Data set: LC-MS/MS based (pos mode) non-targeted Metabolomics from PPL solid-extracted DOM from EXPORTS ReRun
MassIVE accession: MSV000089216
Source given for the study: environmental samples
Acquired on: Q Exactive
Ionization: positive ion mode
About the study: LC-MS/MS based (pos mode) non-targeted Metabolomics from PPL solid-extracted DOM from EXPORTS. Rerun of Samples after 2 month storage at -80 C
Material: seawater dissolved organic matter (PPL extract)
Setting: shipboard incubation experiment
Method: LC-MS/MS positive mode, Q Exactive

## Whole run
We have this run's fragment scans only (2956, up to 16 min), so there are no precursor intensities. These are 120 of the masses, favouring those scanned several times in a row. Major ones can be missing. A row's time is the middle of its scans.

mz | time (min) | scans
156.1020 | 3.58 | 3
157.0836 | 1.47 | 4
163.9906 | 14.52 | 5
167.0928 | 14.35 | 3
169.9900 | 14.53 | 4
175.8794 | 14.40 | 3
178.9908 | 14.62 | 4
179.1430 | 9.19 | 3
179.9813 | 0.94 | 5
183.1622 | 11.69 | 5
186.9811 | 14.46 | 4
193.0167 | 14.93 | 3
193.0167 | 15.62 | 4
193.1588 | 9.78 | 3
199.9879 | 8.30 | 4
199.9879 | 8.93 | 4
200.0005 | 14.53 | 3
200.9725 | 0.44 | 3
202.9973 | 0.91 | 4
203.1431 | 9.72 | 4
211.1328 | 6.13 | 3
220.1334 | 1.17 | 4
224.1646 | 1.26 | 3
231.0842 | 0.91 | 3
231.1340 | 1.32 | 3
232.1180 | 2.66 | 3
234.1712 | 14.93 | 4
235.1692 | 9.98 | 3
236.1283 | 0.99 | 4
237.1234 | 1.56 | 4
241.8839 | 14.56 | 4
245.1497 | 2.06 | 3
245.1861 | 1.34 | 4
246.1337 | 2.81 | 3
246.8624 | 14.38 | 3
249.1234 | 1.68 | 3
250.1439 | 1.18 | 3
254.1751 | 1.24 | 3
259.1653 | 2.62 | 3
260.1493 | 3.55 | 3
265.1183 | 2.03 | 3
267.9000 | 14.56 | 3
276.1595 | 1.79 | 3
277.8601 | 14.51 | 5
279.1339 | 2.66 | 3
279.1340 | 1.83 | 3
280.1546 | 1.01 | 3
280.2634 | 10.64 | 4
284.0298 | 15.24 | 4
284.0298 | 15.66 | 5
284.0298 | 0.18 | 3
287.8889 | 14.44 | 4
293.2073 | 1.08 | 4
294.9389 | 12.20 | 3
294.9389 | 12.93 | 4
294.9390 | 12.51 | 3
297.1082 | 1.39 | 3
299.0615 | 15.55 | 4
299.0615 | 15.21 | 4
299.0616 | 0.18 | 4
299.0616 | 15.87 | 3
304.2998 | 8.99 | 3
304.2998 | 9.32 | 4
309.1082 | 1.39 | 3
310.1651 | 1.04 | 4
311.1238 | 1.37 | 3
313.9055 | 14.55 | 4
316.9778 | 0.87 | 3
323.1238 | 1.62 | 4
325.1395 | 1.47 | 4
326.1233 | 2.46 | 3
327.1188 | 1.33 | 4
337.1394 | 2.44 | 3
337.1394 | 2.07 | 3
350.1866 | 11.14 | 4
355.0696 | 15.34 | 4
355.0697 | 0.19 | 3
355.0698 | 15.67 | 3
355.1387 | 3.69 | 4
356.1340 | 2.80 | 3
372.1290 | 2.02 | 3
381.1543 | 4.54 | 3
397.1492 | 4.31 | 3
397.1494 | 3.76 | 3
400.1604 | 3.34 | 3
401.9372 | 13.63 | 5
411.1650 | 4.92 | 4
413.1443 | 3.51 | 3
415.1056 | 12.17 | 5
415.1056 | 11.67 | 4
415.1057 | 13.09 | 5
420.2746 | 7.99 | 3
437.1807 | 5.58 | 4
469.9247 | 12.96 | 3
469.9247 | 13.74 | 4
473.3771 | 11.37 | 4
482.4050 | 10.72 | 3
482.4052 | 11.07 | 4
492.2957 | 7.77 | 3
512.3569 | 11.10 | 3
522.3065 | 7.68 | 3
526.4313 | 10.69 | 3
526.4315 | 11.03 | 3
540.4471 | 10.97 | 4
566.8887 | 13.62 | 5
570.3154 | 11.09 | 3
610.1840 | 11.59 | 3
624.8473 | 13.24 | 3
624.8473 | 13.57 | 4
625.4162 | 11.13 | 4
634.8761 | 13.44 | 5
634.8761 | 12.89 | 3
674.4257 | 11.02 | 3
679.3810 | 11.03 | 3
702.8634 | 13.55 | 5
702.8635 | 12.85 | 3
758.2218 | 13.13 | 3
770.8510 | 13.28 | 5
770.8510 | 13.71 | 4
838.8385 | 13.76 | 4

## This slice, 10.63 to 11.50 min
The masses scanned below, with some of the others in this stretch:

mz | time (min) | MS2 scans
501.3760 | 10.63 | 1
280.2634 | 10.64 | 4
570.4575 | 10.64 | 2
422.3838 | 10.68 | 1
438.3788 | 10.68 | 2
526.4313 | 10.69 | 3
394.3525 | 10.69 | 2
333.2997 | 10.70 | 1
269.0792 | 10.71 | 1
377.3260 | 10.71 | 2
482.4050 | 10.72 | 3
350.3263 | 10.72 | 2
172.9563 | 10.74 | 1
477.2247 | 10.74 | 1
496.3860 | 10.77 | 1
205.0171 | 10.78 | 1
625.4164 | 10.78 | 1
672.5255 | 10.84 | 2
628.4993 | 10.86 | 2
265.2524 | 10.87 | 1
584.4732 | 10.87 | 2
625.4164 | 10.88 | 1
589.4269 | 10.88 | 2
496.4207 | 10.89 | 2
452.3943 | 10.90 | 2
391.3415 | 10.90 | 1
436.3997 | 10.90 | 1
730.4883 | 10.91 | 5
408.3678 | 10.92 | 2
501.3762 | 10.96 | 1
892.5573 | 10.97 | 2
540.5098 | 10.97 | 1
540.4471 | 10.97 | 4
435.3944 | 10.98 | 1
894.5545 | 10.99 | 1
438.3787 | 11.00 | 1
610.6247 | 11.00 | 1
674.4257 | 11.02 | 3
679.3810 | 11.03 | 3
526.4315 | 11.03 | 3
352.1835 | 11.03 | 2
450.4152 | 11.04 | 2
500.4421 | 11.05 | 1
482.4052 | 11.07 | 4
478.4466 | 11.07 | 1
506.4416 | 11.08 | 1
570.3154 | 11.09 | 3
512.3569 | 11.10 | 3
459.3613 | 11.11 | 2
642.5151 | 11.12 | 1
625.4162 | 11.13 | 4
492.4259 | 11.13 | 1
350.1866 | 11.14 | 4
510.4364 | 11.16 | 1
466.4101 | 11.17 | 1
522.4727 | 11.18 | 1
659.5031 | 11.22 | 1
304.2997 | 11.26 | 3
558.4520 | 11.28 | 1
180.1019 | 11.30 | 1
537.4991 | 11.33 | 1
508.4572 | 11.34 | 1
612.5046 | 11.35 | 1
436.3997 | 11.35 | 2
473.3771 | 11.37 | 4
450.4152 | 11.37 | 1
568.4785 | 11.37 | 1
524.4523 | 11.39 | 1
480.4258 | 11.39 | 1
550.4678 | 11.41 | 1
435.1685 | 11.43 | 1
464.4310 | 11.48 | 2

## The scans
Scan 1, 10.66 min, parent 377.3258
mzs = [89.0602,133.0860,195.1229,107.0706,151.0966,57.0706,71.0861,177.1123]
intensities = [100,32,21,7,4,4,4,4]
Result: Tentatively 2-[2-[2-(2-tridecoxyethoxy)ethoxy]ethoxy]ethanol, CCCCCCCCCCCCCOCCOCCOCCOCCO or a related isomer (C21H44O5, [M+H]+). Likely class: Organooxygen compounds.

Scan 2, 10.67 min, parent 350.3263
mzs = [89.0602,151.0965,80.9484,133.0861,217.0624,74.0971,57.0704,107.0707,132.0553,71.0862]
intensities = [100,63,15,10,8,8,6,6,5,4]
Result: Tentatively 2-[2-(2-tridecoxyethoxy)ethoxy]ethanol, CCCCCCCCCCCCCOCCOCCOCCO or a related isomer (C19H40O4, [M+NH4]+). Likely class: Organooxygen compounds.

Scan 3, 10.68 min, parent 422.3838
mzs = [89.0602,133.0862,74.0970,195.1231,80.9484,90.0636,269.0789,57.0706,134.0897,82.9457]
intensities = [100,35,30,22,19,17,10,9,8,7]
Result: Tentative composition C23H52NO5+. Likely class: Organooxygen compounds.

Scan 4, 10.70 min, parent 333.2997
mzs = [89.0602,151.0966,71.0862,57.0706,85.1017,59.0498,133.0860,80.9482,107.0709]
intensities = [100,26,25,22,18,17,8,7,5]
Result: Elutes with scan 2, and the two masses fit one molecule, C19H40O4, as [M+NH4]+ there and [M+H]+ here. Tentatively 2-[2-(2-tridecoxyethoxy)ethoxy]ethanol, CCCCCCCCCCCCCOCCOCCOCCO or a related isomer (C19H40O4, [M+H]+). Likely class: Organooxygen compounds.

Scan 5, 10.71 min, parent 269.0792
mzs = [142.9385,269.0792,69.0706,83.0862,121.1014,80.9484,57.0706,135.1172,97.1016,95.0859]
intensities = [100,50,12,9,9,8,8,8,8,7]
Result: Small ions: 97.1016 C7H13+, 95.0859 C7H11+, 83.0862 C6H11+, 69.0706 C5H9+. No formula scored well. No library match.

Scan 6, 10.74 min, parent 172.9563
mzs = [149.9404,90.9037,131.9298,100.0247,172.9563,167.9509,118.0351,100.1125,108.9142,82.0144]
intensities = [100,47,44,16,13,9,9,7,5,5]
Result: Likely inorganic or metal-containing ion.

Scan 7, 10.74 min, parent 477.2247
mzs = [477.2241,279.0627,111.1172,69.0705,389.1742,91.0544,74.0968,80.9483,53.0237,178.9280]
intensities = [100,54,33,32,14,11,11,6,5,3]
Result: Fragment formulas: 389.1742 C23H26NaO4+, 279.0627 C15H12NaO4+, 111.1172 C8H15+, 69.0705 C5H9+. Tentatively CC(C)C(=O)OCC(C)(C)C(OC(=O)c1ccccc1C(=O)OCc1ccccc1)C(C)C or a related isomer (C27H34O6, [M+Na]+).

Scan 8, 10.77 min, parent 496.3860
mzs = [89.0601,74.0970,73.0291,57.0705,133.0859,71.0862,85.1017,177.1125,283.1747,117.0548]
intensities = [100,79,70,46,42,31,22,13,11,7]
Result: Tentative composition C25H54NO8+. This scan alone may not settle the call.

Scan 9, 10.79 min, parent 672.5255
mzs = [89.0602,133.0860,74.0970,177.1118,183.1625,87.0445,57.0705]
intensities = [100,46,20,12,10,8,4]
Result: Fragment formulas: 177.1118 C8H17O4+, 133.0860 C6H13O3+, 89.0602 C4H9O2+, 87.0445 C4H7O2+. [M+NH4]+ of C34H70O11; probably CCCCCCCCCCCCCCOCCOCCOCCOCCOCCOCCOCCOCCOCCOCCO or a near isomer. Likely class: Organooxygen compounds.

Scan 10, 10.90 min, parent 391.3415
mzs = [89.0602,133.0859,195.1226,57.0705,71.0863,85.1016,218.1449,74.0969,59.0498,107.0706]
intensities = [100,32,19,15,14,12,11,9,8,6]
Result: Assigned ions: 195.1226 C8H19O5+, 71.0863 C5H11+, 57.0705 C4H9+. Tentatively 2-[2-[2-(2-tetradecoxyethoxy)ethoxy]ethoxy]ethanol, CCCCCCCCCCCCCCOCCOCCOCCOCCO or a related isomer (C22H46O5, [M+H]+). Likely class: Organooxygen compounds.

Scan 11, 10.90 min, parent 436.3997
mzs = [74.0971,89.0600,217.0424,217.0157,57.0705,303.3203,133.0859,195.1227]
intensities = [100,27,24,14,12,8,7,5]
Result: Tentative composition C24H54NO5+. Likely class: Organooxygen compounds.

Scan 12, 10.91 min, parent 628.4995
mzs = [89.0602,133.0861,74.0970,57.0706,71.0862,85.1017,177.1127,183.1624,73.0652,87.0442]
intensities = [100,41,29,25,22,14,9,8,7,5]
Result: Assigned ions: 133.0861 C6H13O3+, 89.0602 C4H9O2+. The ion is C32H70NO10+. Likely class: Organooxygen compounds.

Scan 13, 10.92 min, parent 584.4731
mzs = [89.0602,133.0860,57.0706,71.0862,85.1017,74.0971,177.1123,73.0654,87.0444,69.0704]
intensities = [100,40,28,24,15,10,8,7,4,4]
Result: Tentatively CCCCCCCCCCCCCCOCCOCCOCCOCCOCCOCCOCCOCCO or a related isomer (C30H62O9, [M+NH4]+). Likely class: Organooxygen compounds.

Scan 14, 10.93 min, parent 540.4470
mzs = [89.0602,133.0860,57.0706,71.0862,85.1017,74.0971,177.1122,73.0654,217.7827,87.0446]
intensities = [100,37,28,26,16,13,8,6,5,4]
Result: Tentatively CCCCCCCCCCCCCCOCCOCCOCCOCCOCCOCCOCCO or a related isomer (C28H58O8, [M+NH4]+). Likely class: Organooxygen compounds.

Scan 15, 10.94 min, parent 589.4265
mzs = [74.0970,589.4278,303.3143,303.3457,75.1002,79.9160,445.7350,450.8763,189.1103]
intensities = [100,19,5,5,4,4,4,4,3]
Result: Comes out with scan 13, and the two masses fit one molecule, C30H62O9, as [M+NH4]+ there and [M+Na]+ here. That would make the ion C30H62NaO9+.

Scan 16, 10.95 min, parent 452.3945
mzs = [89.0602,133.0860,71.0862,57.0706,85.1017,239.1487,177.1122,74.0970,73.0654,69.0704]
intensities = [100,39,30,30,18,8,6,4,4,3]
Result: Assigned ions: 239.1487 C10H23O6+, 85.1017 C6H13+, 71.0862 C5H11+, 57.0706 C4H9+. Tentatively CCCCCCCCCCCCCCOCCOCCOCCOCCOCCO or a related isomer (C24H50O6, [M+NH4]+). Likely class: Organooxygen compounds.

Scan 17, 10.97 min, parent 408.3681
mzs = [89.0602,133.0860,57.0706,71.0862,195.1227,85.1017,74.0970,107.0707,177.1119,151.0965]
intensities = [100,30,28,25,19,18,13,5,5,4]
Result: Appears at about the same time as scan 10, and together they fit one molecule, C22H46O5, as [M+H]+ there and [M+NH4]+ here. Tentatively 2-[2-[2-(2-tetradecoxyethoxy)ethoxy]ethoxy]ethanol, CCCCCCCCCCCCCCOCCOCCOCCOCCO or a related isomer (C22H46O5, [M+NH4]+). Likely class: Organooxygen compounds.

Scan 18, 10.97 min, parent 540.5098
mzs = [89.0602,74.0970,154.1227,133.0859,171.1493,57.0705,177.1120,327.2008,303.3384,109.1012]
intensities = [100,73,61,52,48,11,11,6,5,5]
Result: Small ions: 171.1493 C9H19N2O+, 154.1227 C9H16NO+, 133.0859 C6H13O3+, 89.0602 C4H9O2+, 74.0970 C4H12N+. Possible markers: 133.0859 (polyethylene glycol unit), 89.0602 (polyethylene glycol unit). No formula scored well. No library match.

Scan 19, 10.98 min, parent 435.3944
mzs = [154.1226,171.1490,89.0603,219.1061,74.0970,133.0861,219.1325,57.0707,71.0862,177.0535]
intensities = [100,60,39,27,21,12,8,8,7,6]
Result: Likely formula C27H50N2O2 ([M+H]+, ion C27H51N2O2+).

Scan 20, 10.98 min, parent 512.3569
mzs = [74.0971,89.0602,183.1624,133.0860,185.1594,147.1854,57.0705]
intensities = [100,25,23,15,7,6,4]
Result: Small ions: 133.0860 C6H13O3+, 89.0602 C4H9O2+, 74.0971 C4H12N+. Possible markers: 89.0602 (polyethylene glycol unit). Candidate ion formulas, none certain: C28H50NO7+ 0.27. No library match.

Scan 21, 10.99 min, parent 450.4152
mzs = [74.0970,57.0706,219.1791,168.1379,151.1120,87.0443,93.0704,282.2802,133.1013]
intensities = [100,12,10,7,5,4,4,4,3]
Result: Small ions: 151.1120 C10H15O+, 74.0970 C4H12N+, 57.0706 C4H9+. No formula scored well. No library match.

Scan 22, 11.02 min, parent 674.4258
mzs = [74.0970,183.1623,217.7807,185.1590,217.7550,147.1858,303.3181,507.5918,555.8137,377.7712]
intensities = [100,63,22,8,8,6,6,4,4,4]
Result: Small ions: 74.0970 C4H12N+. Candidate ion formulas, none certain: C38H60NO9+ 0.37. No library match.

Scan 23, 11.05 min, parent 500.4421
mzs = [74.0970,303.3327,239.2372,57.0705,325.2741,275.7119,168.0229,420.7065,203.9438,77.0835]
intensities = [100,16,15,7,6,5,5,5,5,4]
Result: Small ions: 74.0970 C4H12N+, 57.0705 C4H9+. Candidate ion formulas, none certain: C28H58N3O4+ 0.15. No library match.

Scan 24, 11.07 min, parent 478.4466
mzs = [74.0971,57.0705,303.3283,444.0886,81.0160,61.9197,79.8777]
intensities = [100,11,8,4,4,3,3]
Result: Small ions: 74.0971 C4H12N+, 57.0705 C4H9+. No formula scored well. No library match.

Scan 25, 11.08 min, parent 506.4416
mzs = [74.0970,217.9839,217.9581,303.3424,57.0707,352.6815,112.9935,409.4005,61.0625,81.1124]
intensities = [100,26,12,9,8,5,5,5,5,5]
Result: Small ions: 74.0970 C4H12N+. Candidate ion formulas, none certain: C28H60NO6+ 0.16. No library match.

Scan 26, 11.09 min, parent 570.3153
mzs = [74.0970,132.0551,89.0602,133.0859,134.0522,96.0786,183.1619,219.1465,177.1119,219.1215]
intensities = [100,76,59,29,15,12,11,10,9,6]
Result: Small ions: 133.0859 C6H13O3+, 89.0602 C4H9O2+, 74.0970 C4H12N+. Possible markers: 133.0859 (polyethylene glycol unit), 89.0602 (polyethylene glycol unit). No formula scored well. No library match.

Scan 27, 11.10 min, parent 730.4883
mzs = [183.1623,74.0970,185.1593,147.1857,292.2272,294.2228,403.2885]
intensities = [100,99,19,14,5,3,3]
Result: Small ions: 74.0970 C4H12N+. Candidate ion formulas, none certain: C42H68NO9+ 0.68. If right, neutral C42H67NO9, [M+H]+. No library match.

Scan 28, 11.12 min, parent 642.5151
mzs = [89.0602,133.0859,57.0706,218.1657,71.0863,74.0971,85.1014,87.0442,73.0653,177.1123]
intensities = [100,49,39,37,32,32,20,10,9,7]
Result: The ion is C33H72NO10+. Likely class: Organooxygen compounds.

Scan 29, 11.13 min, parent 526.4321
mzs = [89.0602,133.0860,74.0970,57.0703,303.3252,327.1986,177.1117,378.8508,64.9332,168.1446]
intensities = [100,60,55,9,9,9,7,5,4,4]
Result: Tentative composition C27H60NO8+. Likely class: Organooxygen compounds.

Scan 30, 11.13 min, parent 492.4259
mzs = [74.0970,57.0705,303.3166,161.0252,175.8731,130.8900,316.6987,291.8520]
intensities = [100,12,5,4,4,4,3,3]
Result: Tentative composition C27H58NO6+. Another ion of the same compound would help confirm this.

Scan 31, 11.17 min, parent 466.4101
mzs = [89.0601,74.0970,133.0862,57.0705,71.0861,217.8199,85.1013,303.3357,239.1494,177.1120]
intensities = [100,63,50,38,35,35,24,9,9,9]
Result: The ion is C25H56NO6+. Likely class: Organooxygen compounds.

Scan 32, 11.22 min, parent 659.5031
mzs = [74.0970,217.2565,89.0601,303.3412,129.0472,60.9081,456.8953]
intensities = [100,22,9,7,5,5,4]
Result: Small ions: 89.0601 C4H9O2+, 74.0970 C4H12N+. No formula scored well. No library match.

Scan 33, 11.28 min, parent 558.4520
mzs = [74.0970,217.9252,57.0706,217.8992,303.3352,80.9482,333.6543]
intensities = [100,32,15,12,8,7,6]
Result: Small ions: 74.0970 C4H12N+, 57.0706 C4H9+. No formula scored well. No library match.

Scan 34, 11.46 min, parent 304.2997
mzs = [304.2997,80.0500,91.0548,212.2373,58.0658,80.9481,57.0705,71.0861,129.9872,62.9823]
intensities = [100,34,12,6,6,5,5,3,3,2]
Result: Assigned product ions: 212.2373 C14H30N+, 91.0548 C7H7+, 80.0500 C5H6N+, 71.0861 C5H11+, 58.0658 C3H8N+, 57.0705 C4H9+. [M]+ of C21H38N; probably Benzododecinium, CCCCCCCCCCCC[N+](C)(C)Cc1ccccc1 or a near isomer.

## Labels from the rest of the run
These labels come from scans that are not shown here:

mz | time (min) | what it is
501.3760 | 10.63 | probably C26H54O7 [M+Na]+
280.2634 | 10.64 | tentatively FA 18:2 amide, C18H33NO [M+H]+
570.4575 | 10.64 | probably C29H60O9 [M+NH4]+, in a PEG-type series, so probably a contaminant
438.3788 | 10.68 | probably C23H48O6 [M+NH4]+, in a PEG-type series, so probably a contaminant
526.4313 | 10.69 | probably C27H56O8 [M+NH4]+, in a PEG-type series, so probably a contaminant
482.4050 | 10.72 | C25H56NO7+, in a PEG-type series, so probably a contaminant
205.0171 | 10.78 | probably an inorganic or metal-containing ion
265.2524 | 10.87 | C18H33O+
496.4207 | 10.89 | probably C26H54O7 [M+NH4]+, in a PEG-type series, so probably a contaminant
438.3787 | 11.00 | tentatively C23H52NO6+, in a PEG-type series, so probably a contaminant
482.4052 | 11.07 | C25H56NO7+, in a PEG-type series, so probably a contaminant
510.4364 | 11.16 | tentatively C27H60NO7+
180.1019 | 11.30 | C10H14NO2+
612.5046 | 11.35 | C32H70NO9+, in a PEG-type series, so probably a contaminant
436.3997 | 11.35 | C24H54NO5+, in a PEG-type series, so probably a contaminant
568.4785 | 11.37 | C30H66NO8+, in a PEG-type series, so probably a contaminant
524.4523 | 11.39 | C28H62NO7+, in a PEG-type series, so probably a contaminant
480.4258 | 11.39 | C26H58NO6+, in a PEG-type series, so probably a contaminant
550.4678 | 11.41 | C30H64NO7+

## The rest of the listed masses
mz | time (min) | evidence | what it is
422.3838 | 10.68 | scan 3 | tentatively C23H52NO5+
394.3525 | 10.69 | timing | probably [M+NH4]+ of the molecule that gives 377.3260 (C21H44O5), usually a lab contaminant
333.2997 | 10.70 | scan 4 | tentatively 2-[2-(2-tridecoxyethoxy)ethoxy]ethanol or an isomer, C19H40O4 [M+H]+, usually a lab contaminant
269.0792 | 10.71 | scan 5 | not assigned
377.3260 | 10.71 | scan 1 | tentatively 2-[2-[2-(2-tridecoxyethoxy)ethoxy]ethoxy]ethanol or an isomer, C21H44O5 [M+H]+, usually a lab contaminant
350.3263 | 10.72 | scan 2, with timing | probably [M+NH4]+ of the molecule that gives 333.2997 (tentatively 2-[2-(2-tridecoxyethoxy)ethoxy]ethanol or an isomer), usually a lab contaminant
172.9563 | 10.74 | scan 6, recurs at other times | probably an inorganic or metal-containing ion (perhaps background, or a peak's tail)
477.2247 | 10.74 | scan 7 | tentatively CC(C)C(=O)OCC(C)(C)C(OC(=O)c1ccccc1C(=O)OCc1ccccc1)C(C)C or an isomer, C27H34O6 [M+Na]+, usually a lab contaminant
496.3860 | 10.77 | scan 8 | tentatively C25H54NO8+
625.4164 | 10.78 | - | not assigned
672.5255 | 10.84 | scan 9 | likely CCCCCCCCCCCCCCOCCOCCOCCOCCOCCOCCOCCOCCOCCOCCO or an isomer, C34H70O11 [M+NH4]+, usually a lab contaminant
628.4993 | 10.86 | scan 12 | C32H70NO10+, in a PEG-type series, so probably a contaminant
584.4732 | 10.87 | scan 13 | tentatively CCCCCCCCCCCCCCOCCOCCOCCOCCOCCOCCOCCOCCO or an isomer, C30H62O9 [M+NH4]+, usually a lab contaminant
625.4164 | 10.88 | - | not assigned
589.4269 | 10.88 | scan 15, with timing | probably [M+Na]+ of the molecule that gives 584.4732 (tentatively CCCCCCCCCCCCCCOCCOCCOCCOCCOCCOCCOCCOCCO or an isomer), usually a lab contaminant
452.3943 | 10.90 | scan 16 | tentatively CCCCCCCCCCCCCCOCCOCCOCCOCCOCCO or an isomer, C24H50O6 [M+NH4]+, usually a lab contaminant
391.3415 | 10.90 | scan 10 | tentatively 2-[2-[2-(2-tetradecoxyethoxy)ethoxy]ethoxy]ethanol or an isomer, C22H46O5 [M+H]+, usually a lab contaminant
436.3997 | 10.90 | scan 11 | tentatively C24H54NO5+, in a PEG-type series, so probably a contaminant
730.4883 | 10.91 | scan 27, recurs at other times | not assigned (perhaps background, or a peak's tail)
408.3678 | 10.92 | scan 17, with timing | probably [M+NH4]+ of the molecule that gives 391.3415 (C22H46O5), usually a lab contaminant
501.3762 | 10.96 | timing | probably [M+Na]+ of the molecule that gives 496.4207 (C26H54O7), in a PEG-type series, so probably a contaminant
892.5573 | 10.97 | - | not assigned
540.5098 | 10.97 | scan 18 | not assigned
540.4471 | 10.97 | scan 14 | tentatively CCCCCCCCCCCCCCOCCOCCOCCOCCOCCOCCOCCO or an isomer, C28H58O8 [M+NH4]+, usually a lab contaminant
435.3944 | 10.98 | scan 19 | probably C27H50N2O2 [M+H]+
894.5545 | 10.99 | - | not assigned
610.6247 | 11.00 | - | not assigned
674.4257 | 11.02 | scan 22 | not assigned
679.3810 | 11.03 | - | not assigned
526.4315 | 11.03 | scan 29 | tentatively C27H60NO8+, in a PEG-type series, so probably a contaminant
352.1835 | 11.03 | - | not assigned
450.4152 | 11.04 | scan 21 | not assigned
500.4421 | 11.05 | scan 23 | not assigned
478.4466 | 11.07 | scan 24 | not assigned
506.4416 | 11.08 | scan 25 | not assigned
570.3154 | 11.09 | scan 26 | not assigned
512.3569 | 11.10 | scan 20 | not assigned
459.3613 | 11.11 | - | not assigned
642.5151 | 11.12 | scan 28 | C33H72NO10+
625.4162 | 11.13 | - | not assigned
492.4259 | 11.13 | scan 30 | tentatively C27H58NO6+
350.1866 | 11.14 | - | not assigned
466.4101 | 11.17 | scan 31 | C25H56NO6+
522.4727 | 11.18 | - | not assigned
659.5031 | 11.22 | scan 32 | not assigned
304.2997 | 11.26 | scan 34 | likely Benzododecinium or an isomer, C21H38N [M]+, usually a lab contaminant
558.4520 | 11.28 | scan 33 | not assigned
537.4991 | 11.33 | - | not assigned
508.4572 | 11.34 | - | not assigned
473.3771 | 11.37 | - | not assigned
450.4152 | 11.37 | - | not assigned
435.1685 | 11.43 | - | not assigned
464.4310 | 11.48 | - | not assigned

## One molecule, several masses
- At 10.70 min, 2 masses probably come from one molecule, tentatively 2-[2-(2-tridecoxyethoxy)ethoxy]ethanol or an isomer (C19H40O4), usually a lab contaminant: 333.2997 [M+H]+ and 350.3263 [M+NH4]+.
- At 10.71 min, 2 masses probably come from one molecule, tentatively 2-[2-[2-(2-tridecoxyethoxy)ethoxy]ethoxy]ethanol or an isomer (C21H44O5), usually a lab contaminant: 377.3260 [M+H]+ and 394.3525 [M+NH4]+.
- At 10.87 min, 2 masses probably come from one molecule, tentatively CCCCCCCCCCCCCCOCCOCCOCCOCCOCCOCCOCCOCCO or an isomer (C30H62O9), usually a lab contaminant: 584.4732 [M+NH4]+ and 589.4269 [M+Na]+.
- At 10.89 min, 2 masses probably come from one molecule, C26H54O7, in a PEG-type series, so probably a contaminant: 496.4207 [M+NH4]+ and 501.3762 [M+Na]+.
- At 10.90 min, 2 masses probably come from one molecule, tentatively 2-[2-[2-(2-tetradecoxyethoxy)ethoxy]ethoxy]ethanol or an isomer (C22H46O5), usually a lab contaminant: 391.3415 [M+H]+ and 408.3678 [M+NH4]+.